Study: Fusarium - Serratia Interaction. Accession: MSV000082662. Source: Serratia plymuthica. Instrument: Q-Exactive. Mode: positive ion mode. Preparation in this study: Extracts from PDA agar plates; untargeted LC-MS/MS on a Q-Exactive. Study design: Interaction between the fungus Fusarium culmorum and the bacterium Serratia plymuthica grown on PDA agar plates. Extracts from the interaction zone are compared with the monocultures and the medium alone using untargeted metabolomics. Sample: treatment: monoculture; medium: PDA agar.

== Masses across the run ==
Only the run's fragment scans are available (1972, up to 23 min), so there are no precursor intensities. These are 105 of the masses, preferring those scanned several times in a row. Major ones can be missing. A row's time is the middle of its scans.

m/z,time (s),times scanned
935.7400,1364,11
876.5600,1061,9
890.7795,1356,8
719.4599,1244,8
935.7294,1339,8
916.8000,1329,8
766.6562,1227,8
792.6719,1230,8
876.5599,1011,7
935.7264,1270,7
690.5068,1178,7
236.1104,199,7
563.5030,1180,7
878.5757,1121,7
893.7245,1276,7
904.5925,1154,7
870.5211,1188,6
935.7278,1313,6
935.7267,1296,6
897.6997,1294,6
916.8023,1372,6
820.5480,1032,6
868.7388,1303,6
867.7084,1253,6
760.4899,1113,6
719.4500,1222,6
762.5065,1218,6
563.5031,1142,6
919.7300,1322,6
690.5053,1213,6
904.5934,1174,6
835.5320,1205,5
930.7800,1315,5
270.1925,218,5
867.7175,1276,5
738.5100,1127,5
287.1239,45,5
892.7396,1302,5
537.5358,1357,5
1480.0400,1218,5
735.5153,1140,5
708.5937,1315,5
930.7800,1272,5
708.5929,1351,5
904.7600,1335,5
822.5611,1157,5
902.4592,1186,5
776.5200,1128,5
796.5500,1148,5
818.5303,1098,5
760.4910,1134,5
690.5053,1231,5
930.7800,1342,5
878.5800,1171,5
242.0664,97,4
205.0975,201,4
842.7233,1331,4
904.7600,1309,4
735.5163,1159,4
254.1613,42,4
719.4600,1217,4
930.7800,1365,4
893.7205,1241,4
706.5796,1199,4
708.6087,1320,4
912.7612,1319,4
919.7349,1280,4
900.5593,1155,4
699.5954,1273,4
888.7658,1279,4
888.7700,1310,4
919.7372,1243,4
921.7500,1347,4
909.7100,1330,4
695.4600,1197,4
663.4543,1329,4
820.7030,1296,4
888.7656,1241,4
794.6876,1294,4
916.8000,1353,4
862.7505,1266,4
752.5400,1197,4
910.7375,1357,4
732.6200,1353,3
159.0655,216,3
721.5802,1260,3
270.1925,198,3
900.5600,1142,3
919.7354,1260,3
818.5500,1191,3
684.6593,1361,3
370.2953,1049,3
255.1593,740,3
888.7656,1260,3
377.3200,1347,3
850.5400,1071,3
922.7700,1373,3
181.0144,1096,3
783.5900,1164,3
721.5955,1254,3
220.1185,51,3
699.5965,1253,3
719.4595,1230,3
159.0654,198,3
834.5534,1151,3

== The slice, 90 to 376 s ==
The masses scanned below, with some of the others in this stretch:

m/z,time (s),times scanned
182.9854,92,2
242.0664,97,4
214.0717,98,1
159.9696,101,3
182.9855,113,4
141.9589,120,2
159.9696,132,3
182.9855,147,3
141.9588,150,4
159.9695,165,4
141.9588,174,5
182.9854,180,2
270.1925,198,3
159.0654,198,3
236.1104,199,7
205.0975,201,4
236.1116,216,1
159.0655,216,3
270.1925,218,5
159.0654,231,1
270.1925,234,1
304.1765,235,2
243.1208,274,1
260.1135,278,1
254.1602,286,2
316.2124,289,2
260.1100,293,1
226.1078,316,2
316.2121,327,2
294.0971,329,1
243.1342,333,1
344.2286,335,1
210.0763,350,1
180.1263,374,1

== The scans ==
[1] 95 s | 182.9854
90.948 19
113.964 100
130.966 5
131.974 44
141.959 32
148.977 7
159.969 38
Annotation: Reads as inorganic or metal-containing ion.

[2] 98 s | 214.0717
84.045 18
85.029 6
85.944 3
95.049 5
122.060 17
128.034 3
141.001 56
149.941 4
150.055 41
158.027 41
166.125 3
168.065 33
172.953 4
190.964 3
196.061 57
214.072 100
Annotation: Ion formula C9H12NO5+; adduct and structure open.
Peak assignments:
  84.045 = C4H6NO+
  85.029 = C4H5O2+
  95.049 = C6H7O+
  122.060 = C7H8NO+
  128.034 = C5H6NO3+
  150.055 = C8H8NO2+
  168.065 = C8H10NO3+
  196.061 = C9H10NO4+
  214.072 = C9H12NO5+ precursor
Structure candidates for C9H11NO5 [M+H]+, most likely first:
  2-(furan-2-ylamino)pentanedioic acid, O=C(O)CCC(Nc1ccco1)C(=O)O (0.14)
  2-(but-2-ynoylamino)pentanedioic acid, CC#CC(=O)NC(CCC(=O)O)C(=O)O (0.04)
  not listed (0.82)

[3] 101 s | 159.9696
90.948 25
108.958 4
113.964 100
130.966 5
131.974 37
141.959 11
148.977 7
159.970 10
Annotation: Reads as inorganic or metal-containing ion.

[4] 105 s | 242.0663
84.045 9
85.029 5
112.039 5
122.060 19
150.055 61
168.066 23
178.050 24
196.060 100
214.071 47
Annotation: Ion formula C10H12NO6+; adduct and structure open.
Peak assignments:
  84.045 = C4H6NO+
  85.029 = C4H5O2+
  112.039 = C5H6NO2+
  122.060 = C7H8NO+
  150.055 = C8H8NO2+
  168.066 = C8H10NO3+
  178.050 = C9H8NO3+
  196.060 = C9H10NO4+
  214.071 = C9H12NO5+
Structure candidates, most likely first:
  O=C(O)CCC(C(=O)O)N1C(=O)CCC1C(=O)O as [M+H-H2O]+ (in silico) (0.16)
  2-(4-carboxy-2-oxopyrrolidin-1-yl)pentanedioic acid, O=C(O)CCC(C(=O)O)N1CC(C(=O)O)CC1=O as [M+H-H2O]+ (0.05)
  2-(3-methyl-2,5-dioxopyrrol-1-yl)pentanedioic acid, CC1=CC(=O)N(C(CCC(=O)O)C(=O)O)C1=O as [M+H]+ (0.04)
  not listed (0.75)

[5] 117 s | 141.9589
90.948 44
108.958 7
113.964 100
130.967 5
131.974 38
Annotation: Reads as inorganic or metal-containing ion.

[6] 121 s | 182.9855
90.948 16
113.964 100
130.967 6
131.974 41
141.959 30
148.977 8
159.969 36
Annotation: Reads as inorganic or metal-containing ion.

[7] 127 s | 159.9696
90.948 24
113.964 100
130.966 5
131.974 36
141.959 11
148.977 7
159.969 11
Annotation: Reads as inorganic or metal-containing ion.

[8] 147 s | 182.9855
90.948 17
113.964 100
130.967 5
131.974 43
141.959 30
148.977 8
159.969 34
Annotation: Reads as inorganic or metal-containing ion.

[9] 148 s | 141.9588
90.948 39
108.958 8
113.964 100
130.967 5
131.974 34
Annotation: Reads as inorganic or metal-containing ion.

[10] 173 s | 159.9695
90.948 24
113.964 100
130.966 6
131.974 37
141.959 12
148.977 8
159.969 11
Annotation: Reads as inorganic or metal-containing ion.

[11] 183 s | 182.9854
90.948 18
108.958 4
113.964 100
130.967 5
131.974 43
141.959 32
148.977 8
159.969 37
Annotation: Reads as inorganic or metal-containing ion.

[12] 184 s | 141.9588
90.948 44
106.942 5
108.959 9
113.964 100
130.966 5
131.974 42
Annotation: Reads as inorganic or metal-containing ion.

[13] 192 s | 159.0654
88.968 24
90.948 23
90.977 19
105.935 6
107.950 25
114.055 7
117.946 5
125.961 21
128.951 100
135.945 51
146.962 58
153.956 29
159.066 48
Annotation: Reads as inorganic or metal-containing ion.

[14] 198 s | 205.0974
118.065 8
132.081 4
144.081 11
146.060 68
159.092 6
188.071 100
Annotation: Putatively Tryptophan (C11H12N2O2, [M+H]+): NC(Cc1c[nH]c2ccccc12)C(=O)O Alternative with the same formula: O=C(O)CNCc1c[nH]c2ccccc12.
Peak assignments:
  118.065 = C8H8N+
  132.081 = C9H10N+
  144.081 = C10H10N+
  146.060 = C9H8NO+
  159.092 = C10H11N2+
  188.071 = C11H10NO2+

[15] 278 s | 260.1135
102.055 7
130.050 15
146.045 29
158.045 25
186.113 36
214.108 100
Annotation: Likely formula C11H17NO6 ([M+H]+, ion C11H18NO6+). Class: Carboxylic acids and derivatives.
Peak assignments:
  102.055 = C4H8NO2+
  130.050 = C5H8NO3+
  146.045 = C5H8NO4+
  158.045 = C6H8NO4+
  186.113 = C9H16NO3+
  214.108 = C10H16NO4+
Structure candidates for C11H17NO6 [M+H]+, most likely first:
  CC(C)CC(C(=O)O)N1C(=O)COCC1C(=O)O (in silico) (0.06)
  COC(=O)C1OC1C(=O)NC(CC(C)C)C(=O)O (0.04)
  not listed (0.90)

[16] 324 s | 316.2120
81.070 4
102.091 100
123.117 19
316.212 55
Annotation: Likely formula C16H29NO5 ([M+H]+, ion C16H30NO5+).
Peak assignments:
  81.070 = C6H9+
  102.091 = C5H12NO+
  123.117 = C9H15+
  316.212 = C16H30NO5+ precursor
Structure candidates for C16H29NO5 [M+H]+, most likely first:
  COC(=O)CCC(=O)OCCN1C(C)(C)CC(O)CC1(C)C (0.11)
  CC1(C)CC(OC(=O)CCCC(=O)O)CC(C)(C)N1CCO (in silico) (0.03)
  COC(=O)CCC(=O)OC1CC(C)(C)N(CCO)C(C)(C)C1 (in silico) (0.03)
  not listed (0.83)

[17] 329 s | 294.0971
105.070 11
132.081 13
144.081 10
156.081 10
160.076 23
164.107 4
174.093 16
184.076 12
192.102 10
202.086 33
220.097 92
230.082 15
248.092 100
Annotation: Ion formula C14H16NO6+; adduct and structure open. Class: Carboxylic acids and derivatives.
Peak assignments:
  105.070 = C8H9+
  132.081 = C9H10N+
  144.081 = C10H10N+
  156.081 = C11H10N+
  160.076 = C10H10NO+
  164.107 = C10H14NO+
  184.076 = C12H10NO+
  192.102 = C11H14NO2+
  202.086 = C12H12NO2+
  220.097 = C12H14NO3+
  230.082 = C13H12NO3+
  248.092 = C13H14NO4+

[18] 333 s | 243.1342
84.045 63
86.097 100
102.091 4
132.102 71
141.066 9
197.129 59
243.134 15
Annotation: Likely formula C11H18N2O4 ([M+H]+, ion C11H19N2O4+).
Peak assignments:
  84.045 = C4H6NO+
  86.097 = C5H12N+
  102.091 = C5H12NO+
  132.102 = C6H14NO2+
  141.066 = C6H9N2O2+
  197.129 = C10H17N2O2+
  243.134 = C11H19N2O4+ precursor
Structure candidates for C11H18N2O4 [M+H]+, most likely first:
  3-(5-butan-2-yl-3,6-dioxopiperazin-2-yl)propanoic acid, CCC(C)C1NC(=O)C(CCC(=O)O)NC1=O (0.07)
  PyroglutamylIsoleucine, CCC(C)C(NC(=O)C1CCC(=O)N1)C(=O)O (0.06)
  Pyroglutamylleucine, CC(C)CC(NC(=O)C1CCC(=O)N1)C(=O)O (0.05)
  not listed (0.82)

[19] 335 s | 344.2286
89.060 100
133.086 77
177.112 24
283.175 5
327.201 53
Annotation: C14H30O8, seen as [M+NH4]+; assigned to heptaethylene glycol, OCCOCCOCCOCCOCCOCCOCCO.
Peak assignments:
  89.060 = C4H9O2+
  133.086 = C6H13O3+
  177.112 = C8H17O4+
  283.175 = C12H27O7+
  327.201 = C14H31O8+
Structure candidates for C14H30O8 [M+NH4]+, most likely first:
  heptaethylene glycol, OCCOCCOCCOCCOCCOCCOCCO (0.96)
  not listed (0.04)

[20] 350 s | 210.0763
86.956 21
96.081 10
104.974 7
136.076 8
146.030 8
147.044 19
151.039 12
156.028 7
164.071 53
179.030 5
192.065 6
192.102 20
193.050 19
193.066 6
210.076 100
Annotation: Likely formula C10H11NO4 ([M+H]+, ion C10H12NO4+).
Peak assignments:
  96.081 = C6H10N+
  136.076 = C8H10NO+
  147.044 = C9H7O2+
  151.039 = C8H7O3+
  156.028 = C6H6NO4+
  164.071 = C9H10NO2+
  192.065 = C10H10NO3+
  193.050 = C10H9O4+
  210.076 = C10H12NO4+ precursor

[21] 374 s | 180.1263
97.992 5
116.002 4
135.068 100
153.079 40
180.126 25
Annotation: C6H18N3OP, seen as [M+H]+; assigned to Hexamethylphosphoramide, CN(C)P(=O)(N(C)C)N(C)C.
Peak assignments:
  135.068 = C4H12N2OP+
  180.126 = C6H19N3OP+ precursor
Structure candidates for C6H18N3OP [M+H]+, most likely first:
  Hexamethylphosphoramide, CN(C)P(=O)(N(C)C)N(C)C (0.94)
  not listed (0.06)

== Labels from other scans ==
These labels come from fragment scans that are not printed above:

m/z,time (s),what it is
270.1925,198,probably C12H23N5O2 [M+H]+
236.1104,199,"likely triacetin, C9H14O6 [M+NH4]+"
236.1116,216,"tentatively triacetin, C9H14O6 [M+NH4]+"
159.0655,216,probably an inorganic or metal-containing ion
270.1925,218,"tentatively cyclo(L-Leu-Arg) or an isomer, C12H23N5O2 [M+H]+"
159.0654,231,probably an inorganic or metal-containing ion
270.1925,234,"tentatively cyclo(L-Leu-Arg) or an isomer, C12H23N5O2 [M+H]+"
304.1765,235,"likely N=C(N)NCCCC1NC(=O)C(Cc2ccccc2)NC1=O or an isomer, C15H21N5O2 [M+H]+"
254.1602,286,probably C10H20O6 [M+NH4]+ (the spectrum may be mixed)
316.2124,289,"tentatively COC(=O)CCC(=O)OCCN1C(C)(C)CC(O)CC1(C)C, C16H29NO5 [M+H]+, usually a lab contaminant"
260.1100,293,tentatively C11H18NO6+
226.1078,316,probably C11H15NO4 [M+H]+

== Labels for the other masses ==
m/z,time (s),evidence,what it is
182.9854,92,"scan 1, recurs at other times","probably an inorganic or metal-containing ion (perhaps background, or a peak's tail)"
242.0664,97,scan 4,C10H12NO6+
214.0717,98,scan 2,C9H12NO5+
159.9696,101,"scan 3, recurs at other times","probably an inorganic or metal-containing ion (perhaps background, or a peak's tail)"
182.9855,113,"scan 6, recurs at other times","probably an inorganic or metal-containing ion (perhaps background, or a peak's tail)"
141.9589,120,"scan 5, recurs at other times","probably an inorganic or metal-containing ion (perhaps background, or a peak's tail)"
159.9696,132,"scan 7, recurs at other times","probably an inorganic or metal-containing ion (perhaps background, or a peak's tail)"
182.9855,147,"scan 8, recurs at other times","probably an inorganic or metal-containing ion (perhaps background, or a peak's tail)"
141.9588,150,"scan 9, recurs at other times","probably an inorganic or metal-containing ion (perhaps background, or a peak's tail)"
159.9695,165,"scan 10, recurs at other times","probably an inorganic or metal-containing ion (perhaps background, or a peak's tail)"
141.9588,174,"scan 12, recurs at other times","probably an inorganic or metal-containing ion (perhaps background, or a peak's tail)"
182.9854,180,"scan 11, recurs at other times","probably an inorganic or metal-containing ion (perhaps background, or a peak's tail)"
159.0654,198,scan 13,probably an inorganic or metal-containing ion
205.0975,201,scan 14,"putatively Tryptophan or an isomer, C11H12N2O2 [M+H]+"
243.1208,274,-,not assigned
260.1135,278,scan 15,probably C11H17NO6 [M+H]+
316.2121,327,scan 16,probably C16H29NO5 [M+H]+
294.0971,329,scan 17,C14H16NO6+
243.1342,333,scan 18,probably C11H18N2O4 [M+H]+
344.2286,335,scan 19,"heptaethylene glycol, C14H30O8 [M+NH4]+, usually a lab contaminant"
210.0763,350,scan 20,probably C10H11NO4 [M+H]+
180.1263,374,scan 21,"Hexamethylphosphoramide, C6H18N3OP [M+H]+, usually a lab contaminant"